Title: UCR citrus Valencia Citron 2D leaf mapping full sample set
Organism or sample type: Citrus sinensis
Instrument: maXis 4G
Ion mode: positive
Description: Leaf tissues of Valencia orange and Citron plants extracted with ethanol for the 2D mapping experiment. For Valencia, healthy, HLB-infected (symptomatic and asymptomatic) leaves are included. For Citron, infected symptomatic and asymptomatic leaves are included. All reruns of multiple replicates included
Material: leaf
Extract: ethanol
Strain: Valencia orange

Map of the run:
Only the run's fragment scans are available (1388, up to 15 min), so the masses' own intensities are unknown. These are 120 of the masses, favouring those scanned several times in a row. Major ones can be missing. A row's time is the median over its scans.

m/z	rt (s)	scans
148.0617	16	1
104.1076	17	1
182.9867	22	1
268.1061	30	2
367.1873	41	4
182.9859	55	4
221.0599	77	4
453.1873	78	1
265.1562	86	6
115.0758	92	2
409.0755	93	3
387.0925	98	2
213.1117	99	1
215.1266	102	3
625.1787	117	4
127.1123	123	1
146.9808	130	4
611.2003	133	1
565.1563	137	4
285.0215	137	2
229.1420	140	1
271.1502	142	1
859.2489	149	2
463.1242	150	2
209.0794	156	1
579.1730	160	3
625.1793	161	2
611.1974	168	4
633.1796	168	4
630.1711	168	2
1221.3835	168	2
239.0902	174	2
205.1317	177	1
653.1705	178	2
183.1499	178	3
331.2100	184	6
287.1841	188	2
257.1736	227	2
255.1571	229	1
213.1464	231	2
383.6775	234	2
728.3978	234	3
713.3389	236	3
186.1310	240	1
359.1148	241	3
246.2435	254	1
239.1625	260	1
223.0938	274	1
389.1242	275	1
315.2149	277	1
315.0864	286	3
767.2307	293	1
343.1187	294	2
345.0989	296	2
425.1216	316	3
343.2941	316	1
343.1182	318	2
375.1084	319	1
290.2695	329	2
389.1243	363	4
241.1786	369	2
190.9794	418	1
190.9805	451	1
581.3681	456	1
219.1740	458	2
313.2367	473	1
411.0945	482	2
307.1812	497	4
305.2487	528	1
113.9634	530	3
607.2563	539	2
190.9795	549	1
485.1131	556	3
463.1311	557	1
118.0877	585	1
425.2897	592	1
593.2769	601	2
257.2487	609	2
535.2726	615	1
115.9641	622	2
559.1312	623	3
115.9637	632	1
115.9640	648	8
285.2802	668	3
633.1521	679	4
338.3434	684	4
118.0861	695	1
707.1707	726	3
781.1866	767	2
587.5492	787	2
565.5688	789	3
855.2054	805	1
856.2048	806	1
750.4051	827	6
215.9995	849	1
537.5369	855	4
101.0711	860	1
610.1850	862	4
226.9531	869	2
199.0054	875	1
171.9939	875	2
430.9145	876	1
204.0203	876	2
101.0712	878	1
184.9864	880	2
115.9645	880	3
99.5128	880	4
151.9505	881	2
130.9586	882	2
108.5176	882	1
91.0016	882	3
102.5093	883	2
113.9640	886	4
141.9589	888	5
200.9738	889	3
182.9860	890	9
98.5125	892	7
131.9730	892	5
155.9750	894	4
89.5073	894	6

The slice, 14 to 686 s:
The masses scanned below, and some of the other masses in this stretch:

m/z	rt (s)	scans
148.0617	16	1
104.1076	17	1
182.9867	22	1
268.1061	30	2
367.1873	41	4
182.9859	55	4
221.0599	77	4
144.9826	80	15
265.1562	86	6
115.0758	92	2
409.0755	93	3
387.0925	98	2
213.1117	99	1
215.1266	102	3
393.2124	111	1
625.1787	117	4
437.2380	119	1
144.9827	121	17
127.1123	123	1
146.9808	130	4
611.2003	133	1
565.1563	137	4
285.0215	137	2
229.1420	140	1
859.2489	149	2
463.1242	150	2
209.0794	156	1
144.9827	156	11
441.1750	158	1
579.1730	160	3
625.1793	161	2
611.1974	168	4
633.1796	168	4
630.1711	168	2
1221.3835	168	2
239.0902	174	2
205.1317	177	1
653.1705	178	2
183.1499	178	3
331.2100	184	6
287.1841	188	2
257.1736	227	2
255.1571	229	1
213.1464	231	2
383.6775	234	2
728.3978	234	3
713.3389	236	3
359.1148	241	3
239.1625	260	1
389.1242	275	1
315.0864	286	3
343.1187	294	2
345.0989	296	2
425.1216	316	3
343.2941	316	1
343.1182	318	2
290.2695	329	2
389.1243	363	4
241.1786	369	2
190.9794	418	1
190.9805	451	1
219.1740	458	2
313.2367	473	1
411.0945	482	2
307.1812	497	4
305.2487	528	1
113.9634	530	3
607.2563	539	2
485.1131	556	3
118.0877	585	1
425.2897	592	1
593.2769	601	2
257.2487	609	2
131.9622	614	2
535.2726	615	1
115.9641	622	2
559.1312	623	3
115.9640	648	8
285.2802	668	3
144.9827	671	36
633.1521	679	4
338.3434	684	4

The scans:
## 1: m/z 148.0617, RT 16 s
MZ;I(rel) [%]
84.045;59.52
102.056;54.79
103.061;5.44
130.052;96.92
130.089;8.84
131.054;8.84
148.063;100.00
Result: Mass differences fit H2O to 130.052, CH2O2 to 102.056, CH2O2 + H2O to 84.045. No confident formula. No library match.

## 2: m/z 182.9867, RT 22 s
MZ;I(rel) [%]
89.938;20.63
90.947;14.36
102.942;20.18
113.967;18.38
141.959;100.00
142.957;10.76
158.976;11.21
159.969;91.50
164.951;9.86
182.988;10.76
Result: Likely inorganic or metal-containing ion. Confidence 0.80.

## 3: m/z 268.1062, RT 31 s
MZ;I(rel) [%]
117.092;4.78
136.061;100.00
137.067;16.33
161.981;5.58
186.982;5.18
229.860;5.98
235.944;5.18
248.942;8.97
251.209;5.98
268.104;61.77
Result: [M+H]+ of C10H13N5O4; a weak lead is Adenosine, Nc1ncnc2c1ncn2C1OC(CO)C(O)C1O or something close to it. This scan alone may not settle the call. Confidence 0.61.
Peaks:
- 136.061 = C5H6N5+
- 268.104 = precursor
Possible structures for C10H13N5O4 [M+H]+ (probability):
- Adenosine, Nc1ncnc2c1ncn2C1OC(CO)C(O)C1O (30%)
- none of these (70%)

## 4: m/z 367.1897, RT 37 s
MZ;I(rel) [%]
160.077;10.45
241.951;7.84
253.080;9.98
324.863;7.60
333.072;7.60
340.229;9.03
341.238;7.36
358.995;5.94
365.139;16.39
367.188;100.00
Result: Tentative composition C18H27N2O6+. This scan alone may not settle the call.

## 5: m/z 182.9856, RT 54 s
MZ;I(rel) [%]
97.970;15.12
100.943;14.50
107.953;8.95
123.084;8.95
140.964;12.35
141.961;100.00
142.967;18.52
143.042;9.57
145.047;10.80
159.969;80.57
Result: Likely inorganic or metal-containing ion. This scan alone may not settle the call. Confidence 0.75.

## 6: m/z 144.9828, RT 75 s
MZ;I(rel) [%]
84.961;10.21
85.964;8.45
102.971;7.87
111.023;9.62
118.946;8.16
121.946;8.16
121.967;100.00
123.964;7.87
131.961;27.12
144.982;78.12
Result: Tentative composition C5H2N2NaS+. This scan alone may not settle the call. Much of the strong signal is not assigned to this ion.

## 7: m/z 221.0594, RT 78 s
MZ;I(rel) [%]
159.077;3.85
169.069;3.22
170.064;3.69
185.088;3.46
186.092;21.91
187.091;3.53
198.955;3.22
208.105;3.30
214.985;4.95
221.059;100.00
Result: Tentative composition C10H10ClN4+. This scan alone may not settle the call.

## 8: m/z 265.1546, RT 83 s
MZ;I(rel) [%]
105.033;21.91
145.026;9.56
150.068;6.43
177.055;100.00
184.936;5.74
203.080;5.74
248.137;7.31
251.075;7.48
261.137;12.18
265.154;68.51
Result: Likely formula C14H20N2O3 ([M+H]+, ion C14H21N2O3+). Confidence 0.80.
Peaks:
- 105.033 = C7H5O+
- 177.055 = C10H9O3+ (loss of C4H12N2)
- 203.080 = C11H11N2O2+
- 265.154 = precursor
Possible structures for C14H20N2O3 [M+H]+ (probability):
- Feruloylputrescine, COc1cc(C=CC(=O)NCCCCN)ccc1O (27%)
- COc1ccc(C=CC(=O)NCCCCN)cc1O (10%)
- none of these (63%)

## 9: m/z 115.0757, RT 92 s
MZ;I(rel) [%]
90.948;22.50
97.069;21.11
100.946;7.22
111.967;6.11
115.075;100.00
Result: Ion formula C6H11O2+; adduct and structure open. This scan alone may not settle the call.

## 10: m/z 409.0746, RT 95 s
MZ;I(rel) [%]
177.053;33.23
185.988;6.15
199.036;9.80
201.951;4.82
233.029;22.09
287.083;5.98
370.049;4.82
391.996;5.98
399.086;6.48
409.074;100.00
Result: [M+Na]+ of C16H18O11; a weak lead is O-Feruloylgalactaric acid, COc1cc(C=CC(=O)OC(C(=O)O)C(O)C(O)C(O)C(=O)O)ccc1O or something close to it. This scan alone may not settle the call. Confidence 0.52.
Peaks:
- 199.036 = C10H8NaO3+
- 233.029 = C8H9O8+
- 409.074 = precursor
Possible structures for C16H18O11 [M+Na]+ (probability):
- O-Feruloylgalactaric acid, COc1cc(C=CC(=O)OC(C(=O)O)C(O)C(O)C(O)C(=O)O)ccc1O (16%)
- none of these (84%)

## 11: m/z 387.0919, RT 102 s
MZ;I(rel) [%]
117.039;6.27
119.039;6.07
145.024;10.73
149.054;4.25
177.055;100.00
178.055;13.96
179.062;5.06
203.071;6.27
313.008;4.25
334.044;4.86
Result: Comes out with scan 10, and together they fit one molecule, C16H18O11, as [M+Na]+ there and [M+H]+ here. Tentatively O-Feruloylgalactaric acid, COc1cc(C=CC(=O)OC(C(=O)O)C(O)C(O)C(O)C(=O)O)ccc1O (C16H18O11, [M+H]+). This ion alone may not settle the call. Confidence 0.69.
Peaks:
- 177.055 = C10H9O3+
- 203.071 = C12H11O3+

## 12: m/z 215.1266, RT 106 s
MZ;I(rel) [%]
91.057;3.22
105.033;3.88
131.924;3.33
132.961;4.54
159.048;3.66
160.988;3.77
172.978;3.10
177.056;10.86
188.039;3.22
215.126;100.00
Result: No confident formula. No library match.

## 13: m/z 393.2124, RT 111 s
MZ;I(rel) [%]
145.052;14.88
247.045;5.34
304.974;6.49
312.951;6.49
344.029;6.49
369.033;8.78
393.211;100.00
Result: Tentative composition C16H34NaO9+. This ion alone may not settle the call.

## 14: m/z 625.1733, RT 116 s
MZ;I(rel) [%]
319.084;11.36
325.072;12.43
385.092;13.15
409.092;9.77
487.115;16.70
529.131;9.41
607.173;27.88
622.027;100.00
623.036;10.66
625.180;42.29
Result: Ion formula C28H33O16+; adduct and structure open. This scan alone may not settle the call. Much of the strong signal is not assigned to this ion.

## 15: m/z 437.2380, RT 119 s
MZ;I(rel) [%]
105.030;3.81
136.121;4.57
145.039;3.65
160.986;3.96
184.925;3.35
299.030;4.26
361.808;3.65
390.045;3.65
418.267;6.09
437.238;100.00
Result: Tentative composition C18H38NaO10+. This ion alone may not settle the call.

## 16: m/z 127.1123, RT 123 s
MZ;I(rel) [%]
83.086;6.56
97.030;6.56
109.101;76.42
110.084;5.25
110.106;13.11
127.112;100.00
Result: Ion formula C8H15O+; adduct and structure open. Confidence 1.00.
Peaks:
- 83.086 = C6H11+ (loss of C2H4O)
- 109.101 = C8H13+ (loss of H2O)
- 127.112 = precursor

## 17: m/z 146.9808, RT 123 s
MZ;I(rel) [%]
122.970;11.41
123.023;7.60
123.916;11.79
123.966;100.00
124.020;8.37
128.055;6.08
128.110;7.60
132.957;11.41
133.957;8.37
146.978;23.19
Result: Likely inorganic or metal-containing ion. Confidence 0.80.

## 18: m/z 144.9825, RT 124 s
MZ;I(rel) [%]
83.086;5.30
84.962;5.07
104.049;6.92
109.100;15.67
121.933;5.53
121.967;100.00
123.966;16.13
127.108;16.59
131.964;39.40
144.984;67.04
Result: Likely inorganic or metal-containing ion. Confidence 0.80.

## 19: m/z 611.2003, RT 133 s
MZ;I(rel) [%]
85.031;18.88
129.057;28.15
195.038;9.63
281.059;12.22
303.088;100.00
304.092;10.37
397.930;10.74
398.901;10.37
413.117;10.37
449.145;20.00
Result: Ion formula C28H35O15+; adduct and structure open.

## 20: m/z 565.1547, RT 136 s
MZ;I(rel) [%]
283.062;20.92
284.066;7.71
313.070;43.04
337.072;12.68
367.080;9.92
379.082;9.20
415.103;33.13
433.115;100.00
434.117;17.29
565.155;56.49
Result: Likely formula C26H28O14 ([M+H]+, ion C26H29O14+). Confidence 1.00. Class: Flavonoids.
Peaks:
- 313.070 = C17H13O6+
- 337.072 = C19H13O6+
- 367.080 = C20H15O7+
- 415.103 = C21H19O9+
- 433.115 = C21H21O10+
- 565.155 = precursor
Possible structures for C26H28O14 [M+H]+ (probability):
- Isovitexin 2''-O-arabinoside, O=c1cc(-c2ccc(O)cc2)oc2cc(O)c(C3OC(CO)C(O)C(O)C3OC3OCC(O)C(O)C3O)c(O)c12 (10%)
- O=c1cc(-c2ccc(O)cc2)oc2c(C3OC(CO)C(O)C(O)C3OC3OCC(O)C(O)C3O)c(O)cc(O)c12 (6%)
- O=c1cc(-c2ccc(O)cc2)oc2c(C3OC(CO)C(O)C(O)C3OC3OC(CO)C(O)C3O)c(O)cc(O)c12 (4%)
- none of these (80%)

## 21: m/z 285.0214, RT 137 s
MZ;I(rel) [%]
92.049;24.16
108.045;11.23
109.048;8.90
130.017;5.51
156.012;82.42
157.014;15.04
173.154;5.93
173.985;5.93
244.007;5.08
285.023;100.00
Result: Formula C10H9ClN4O2S, ion [M+H]+. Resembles Sulfaclozine (Nc1ccc(S(=O)(=O)Nc2cncc(Cl)n2)cc1) but not peak for peak; possibly an isomer. Ambiguous: Sulfachloropyridazine (Nc1ccc(S(=O)(=O)Nc2ccc(Cl)nn2)cc1) fits too.
Peaks:
- 92.049 = C6H6N+
- 108.045 = C6H6NO+
- 130.017 = C4H5ClN3+
- 156.012 = C6H6NO2S+
- 285.023 = precursor

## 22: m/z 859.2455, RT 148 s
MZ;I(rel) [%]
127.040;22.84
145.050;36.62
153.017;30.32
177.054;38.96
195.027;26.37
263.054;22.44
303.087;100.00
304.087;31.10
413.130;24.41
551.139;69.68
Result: Tentative composition C37H47O23+. Confidence 0.61.
Peaks:
- 127.040 = C6H7O3+
- 145.050 = C6H9O4+
- 153.017 = C7H5O4+
- 177.054 = C10H9O3+
- 195.027 = C9H7O5+
- 263.054 = C13H11O6+
- 303.087 = C16H15O6+
- 551.139 = C25H27O14+

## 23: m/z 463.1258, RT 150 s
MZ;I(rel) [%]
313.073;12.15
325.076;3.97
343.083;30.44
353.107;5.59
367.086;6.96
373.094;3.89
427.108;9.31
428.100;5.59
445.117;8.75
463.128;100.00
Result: Level 4: C21H16FN8O4+.
Peaks:
- 325.076 = C13H9N8O3+
- 353.107 = C15H13N8O3+
- 427.108 = C21H12FN8O2+ (loss of 2 H2O)
- 445.117 = C21H14FN8O3+ (loss of H2O)
- 463.128 = precursor

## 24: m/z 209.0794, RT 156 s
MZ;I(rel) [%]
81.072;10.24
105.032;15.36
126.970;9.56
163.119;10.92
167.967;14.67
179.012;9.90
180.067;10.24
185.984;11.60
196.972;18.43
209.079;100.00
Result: Ion formula C9H14NaO4+; adduct and structure open. This ion alone may not settle the call.

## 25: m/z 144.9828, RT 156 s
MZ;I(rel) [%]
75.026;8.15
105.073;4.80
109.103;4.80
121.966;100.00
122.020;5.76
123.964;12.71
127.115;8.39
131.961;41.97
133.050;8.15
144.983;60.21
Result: Likely inorganic or metal-containing ion. Confidence 0.80.

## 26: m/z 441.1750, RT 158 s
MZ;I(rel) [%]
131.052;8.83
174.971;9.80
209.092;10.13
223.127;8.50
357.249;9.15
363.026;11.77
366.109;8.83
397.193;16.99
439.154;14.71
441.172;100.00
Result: Tentative composition C19H30NaO10+. This scan alone may not settle the call.

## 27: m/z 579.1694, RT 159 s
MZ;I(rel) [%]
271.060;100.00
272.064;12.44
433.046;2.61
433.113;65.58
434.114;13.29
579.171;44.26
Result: [M+H]+ of C27H30O14; a weak lead is Isorhoifolin, CC1OC(OCC2OC(Oc3cc(O)c4c(=O)cc(-c5ccc(O)cc5)oc4c3)C(O)C(O)C2O)C(O)C(O)C1O or something close to it. Confidence 0.68.
Peaks:
- 271.060 = C15H11O5+
- 433.113 = C21H21O10+
- 579.171 = precursor

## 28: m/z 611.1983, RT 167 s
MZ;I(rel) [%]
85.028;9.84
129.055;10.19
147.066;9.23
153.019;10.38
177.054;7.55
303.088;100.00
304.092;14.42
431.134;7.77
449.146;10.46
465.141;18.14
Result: Level 2: Hesperidin | C28H34O15 | [M+H]+ | COc1ccc(C2CC(=O)c3c(O)cc(OC4OC(COC5OC(C)C(O)C(O)C5O)C(O)C(O)C4O)cc3O2)cc1O The spectrum does not separate it from Neohesperidin (COc1ccc(C2CC(=O)c3c(O)cc(OC4OC(CO)C(O)C(O)C4OC4OC(C)C(O)C(O)C4O)cc3O2)cc1O).
Peaks:
- 85.028 = C4H5O2+
- 129.055 = C6H9O3+
- 147.066 = C6H11O4+
- 177.054 = C10H9O3+
- 303.088 = C16H15O6+
- 431.134 = C22H23O9+
- 465.141 = C22H25O11+

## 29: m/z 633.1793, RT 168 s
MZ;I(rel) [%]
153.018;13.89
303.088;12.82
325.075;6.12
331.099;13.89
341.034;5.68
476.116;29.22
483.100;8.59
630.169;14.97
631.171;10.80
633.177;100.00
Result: Appears at about the same time as scan 28, and together they fit one molecule, C28H34O15, as [M+H]+ there and [M+Na]+ here. [M+Na]+ of C28H34O15: Hesperidin, COc1ccc(C2CC(=O)c3c(O)cc(OC4OC(COC5OC(C)C(O)C(O)C5O)C(O)C(O)C4O)cc3O2)cc1O, or an isomer much like it. Confidence 0.92.
Peaks:
- 153.018 = C7H5O4+
- 303.088 = C16H15O6+
- 331.099 = C12H20NaO9+
Possible structures for C28H34O15 [M+Na]+ (probability):
- Hesperidin, COc1ccc(C2CC(=O)c3c(O)cc(OC4OC(COC5OC(C)C(O)C(O)C5O)C(O)C(O)C4O)cc3O2)cc1O (35%)
- Clematin, COc1cc(C2CC(=O)c3c(O)cc(OC4OC(COC5OC(C)C(O)C(O)C5O)C(O)C(O)C4O)cc3O2)ccc1O (11%)
- Neohesperidin, COc1ccc(C2CC(=O)c3c(O)cc(OC4OC(CO)C(O)C(O)C4OC4OC(C)C(O)C(O)C4O)cc3O2)cc1O (7%)
- COc1cc(C2CC(=O)c3c(O)cc(OC4OC(CO)C(O)C(O)C4OC4OC(C)C(O)C(O)C4O)cc3O2)ccc1O (5%)
- COc1ccc(C2CC(=O)c3c(O)cc(OC4OC(C(O)C5OC(C)C(O)C(O)C5O)C(O)C(O)C4O)cc3O2)cc1O (3%)
- none of these (39%)

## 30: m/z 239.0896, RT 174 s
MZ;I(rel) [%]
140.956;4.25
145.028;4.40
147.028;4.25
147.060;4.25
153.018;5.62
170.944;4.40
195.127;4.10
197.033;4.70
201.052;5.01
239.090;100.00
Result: Tentative composition C10H16NaO5+. This ion alone may not settle the call.

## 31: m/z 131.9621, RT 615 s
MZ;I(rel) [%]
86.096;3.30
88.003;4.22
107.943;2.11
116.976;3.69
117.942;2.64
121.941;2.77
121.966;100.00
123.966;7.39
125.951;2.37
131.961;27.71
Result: Likely inorganic or metal-containing ion. Confidence 0.80.

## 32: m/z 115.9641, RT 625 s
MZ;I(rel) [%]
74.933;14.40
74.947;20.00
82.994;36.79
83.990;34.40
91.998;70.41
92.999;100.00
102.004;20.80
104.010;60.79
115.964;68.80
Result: Likely inorganic or metal-containing ion. This scan alone may not settle the call. Confidence 0.74.

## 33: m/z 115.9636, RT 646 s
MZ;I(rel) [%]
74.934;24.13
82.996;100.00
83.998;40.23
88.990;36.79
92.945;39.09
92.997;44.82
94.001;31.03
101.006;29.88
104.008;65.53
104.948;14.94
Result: Likely inorganic or metal-containing ion. This scan alone may not settle the call. Confidence 0.59.

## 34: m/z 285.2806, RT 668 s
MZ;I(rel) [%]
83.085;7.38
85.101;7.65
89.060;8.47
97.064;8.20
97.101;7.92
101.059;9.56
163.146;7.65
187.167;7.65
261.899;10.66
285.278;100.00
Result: Tentative composition C18H37O2+.

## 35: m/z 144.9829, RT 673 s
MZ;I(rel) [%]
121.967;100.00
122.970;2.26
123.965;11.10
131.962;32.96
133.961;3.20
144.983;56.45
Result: Tentative composition C5H2N2NaS+. This scan alone may not settle the call. Much of the strong signal is not assigned to this ion.

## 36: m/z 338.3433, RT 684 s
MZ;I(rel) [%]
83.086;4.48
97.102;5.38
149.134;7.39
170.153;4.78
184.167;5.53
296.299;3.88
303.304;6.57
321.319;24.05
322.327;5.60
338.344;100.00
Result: Tentative composition C22H44NO+.

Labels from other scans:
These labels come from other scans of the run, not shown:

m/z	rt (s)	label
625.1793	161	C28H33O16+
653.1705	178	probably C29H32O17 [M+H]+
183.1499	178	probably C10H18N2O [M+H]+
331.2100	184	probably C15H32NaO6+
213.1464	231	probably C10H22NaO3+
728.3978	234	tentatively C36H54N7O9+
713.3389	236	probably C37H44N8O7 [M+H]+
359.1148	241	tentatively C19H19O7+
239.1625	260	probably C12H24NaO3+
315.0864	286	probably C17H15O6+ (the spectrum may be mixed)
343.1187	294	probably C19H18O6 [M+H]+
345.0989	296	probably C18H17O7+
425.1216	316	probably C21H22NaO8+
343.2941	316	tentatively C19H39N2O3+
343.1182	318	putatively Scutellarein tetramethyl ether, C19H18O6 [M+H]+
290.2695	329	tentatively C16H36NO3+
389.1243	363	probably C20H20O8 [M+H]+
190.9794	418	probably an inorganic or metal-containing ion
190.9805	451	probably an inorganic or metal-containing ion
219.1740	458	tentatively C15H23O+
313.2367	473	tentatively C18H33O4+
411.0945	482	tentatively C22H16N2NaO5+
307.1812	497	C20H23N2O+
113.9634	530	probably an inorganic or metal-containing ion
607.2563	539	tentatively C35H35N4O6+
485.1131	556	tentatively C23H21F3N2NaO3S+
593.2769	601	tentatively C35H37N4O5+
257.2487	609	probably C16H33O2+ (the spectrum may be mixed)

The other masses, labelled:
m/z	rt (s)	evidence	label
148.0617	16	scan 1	unknown
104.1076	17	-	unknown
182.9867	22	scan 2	probably an inorganic or metal-containing ion
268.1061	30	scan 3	tentatively Adenosine or an isomer, C10H13N5O4 [M+H]+
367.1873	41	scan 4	tentatively C18H27N2O6+
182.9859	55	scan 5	probably an inorganic or metal-containing ion
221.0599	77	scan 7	tentatively C10H10ClN4+
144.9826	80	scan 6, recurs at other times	tentatively C5H2N2NaS+ (the spectrum may be mixed) (perhaps background, or a peak's tail)
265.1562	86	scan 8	probably C14H20N2O3 [M+H]+
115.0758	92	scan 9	probably C6H11O2+
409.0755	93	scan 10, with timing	probably [M+Na]+ of the molecule that gives 387.0925 (tentatively O-Feruloylgalactaric acid)
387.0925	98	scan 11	tentatively O-Feruloylgalactaric acid, C16H18O11 [M+H]+
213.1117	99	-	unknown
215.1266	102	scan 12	unknown
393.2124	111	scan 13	tentatively C16H34NaO9+
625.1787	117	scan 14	probably C28H33O16+ (the spectrum may be mixed)
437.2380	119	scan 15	tentatively C18H38NaO10+
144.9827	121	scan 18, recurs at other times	probably an inorganic or metal-containing ion (perhaps background, or a peak's tail)
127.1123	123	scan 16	C8H15O+
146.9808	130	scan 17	probably an inorganic or metal-containing ion
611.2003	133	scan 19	probably C28H35O15+
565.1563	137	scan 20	probably C26H28O14 [M+H]+
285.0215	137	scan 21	tentatively Sulfaclozine or an isomer, C10H9ClN4O2S [M+H]+, often an added standard
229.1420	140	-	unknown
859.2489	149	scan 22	tentatively C37H47O23+
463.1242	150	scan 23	C21H16FN8O4+
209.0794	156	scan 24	probably C9H14NaO4+
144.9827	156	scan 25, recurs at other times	probably an inorganic or metal-containing ion (perhaps background, or a peak's tail)
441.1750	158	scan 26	tentatively C19H30NaO10+
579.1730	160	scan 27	tentatively Isorhoifolin or an isomer, C27H30O14 [M+H]+
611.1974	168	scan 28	putatively Hesperidin or an isomer, C28H34O15 [M+H]+
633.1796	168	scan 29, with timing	probably [M+Na]+ of the molecule that gives 611.1974 (putatively Hesperidin or an isomer)
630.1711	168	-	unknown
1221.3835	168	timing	probably [2M+H]+ of the molecule that gives 611.1974 (putatively Hesperidin or an isomer)
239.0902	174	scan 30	tentatively C10H16NaO5+
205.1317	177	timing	probably [M+Na]+ of the molecule that gives 183.1499 (C10H18N2O)
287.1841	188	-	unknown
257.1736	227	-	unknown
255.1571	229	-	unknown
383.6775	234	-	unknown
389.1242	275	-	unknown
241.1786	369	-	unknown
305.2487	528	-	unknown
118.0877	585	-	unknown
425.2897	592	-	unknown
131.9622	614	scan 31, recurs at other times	probably an inorganic or metal-containing ion (perhaps background, or a peak's tail)
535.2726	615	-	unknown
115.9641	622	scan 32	probably an inorganic or metal-containing ion
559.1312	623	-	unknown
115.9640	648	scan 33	probably an inorganic or metal-containing ion
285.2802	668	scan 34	tentatively C18H37O2+
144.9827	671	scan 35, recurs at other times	tentatively C5H2N2NaS+ (the spectrum may be mixed) (perhaps background, or a peak's tail)
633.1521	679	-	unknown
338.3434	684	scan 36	tentatively C22H44NO+

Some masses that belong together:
- At 98 s, 2 masses probably come from one molecule, tentatively O-Feruloylgalactaric acid (C16H18O11): 387.0925 [M+H]+ and 409.0755 [M+Na]+.
- At 168 s, 3 masses probably come from one molecule, putatively Hesperidin or an isomer (C28H34O15): 611.1974 [M+H]+, 633.1796 [M+Na]+ and 1221.3835 [2M+H]+.
- At 178 s, 2 masses probably come from one molecule, C10H18N2O: 183.1499 [M+H]+ and 205.1317 [M+Na]+.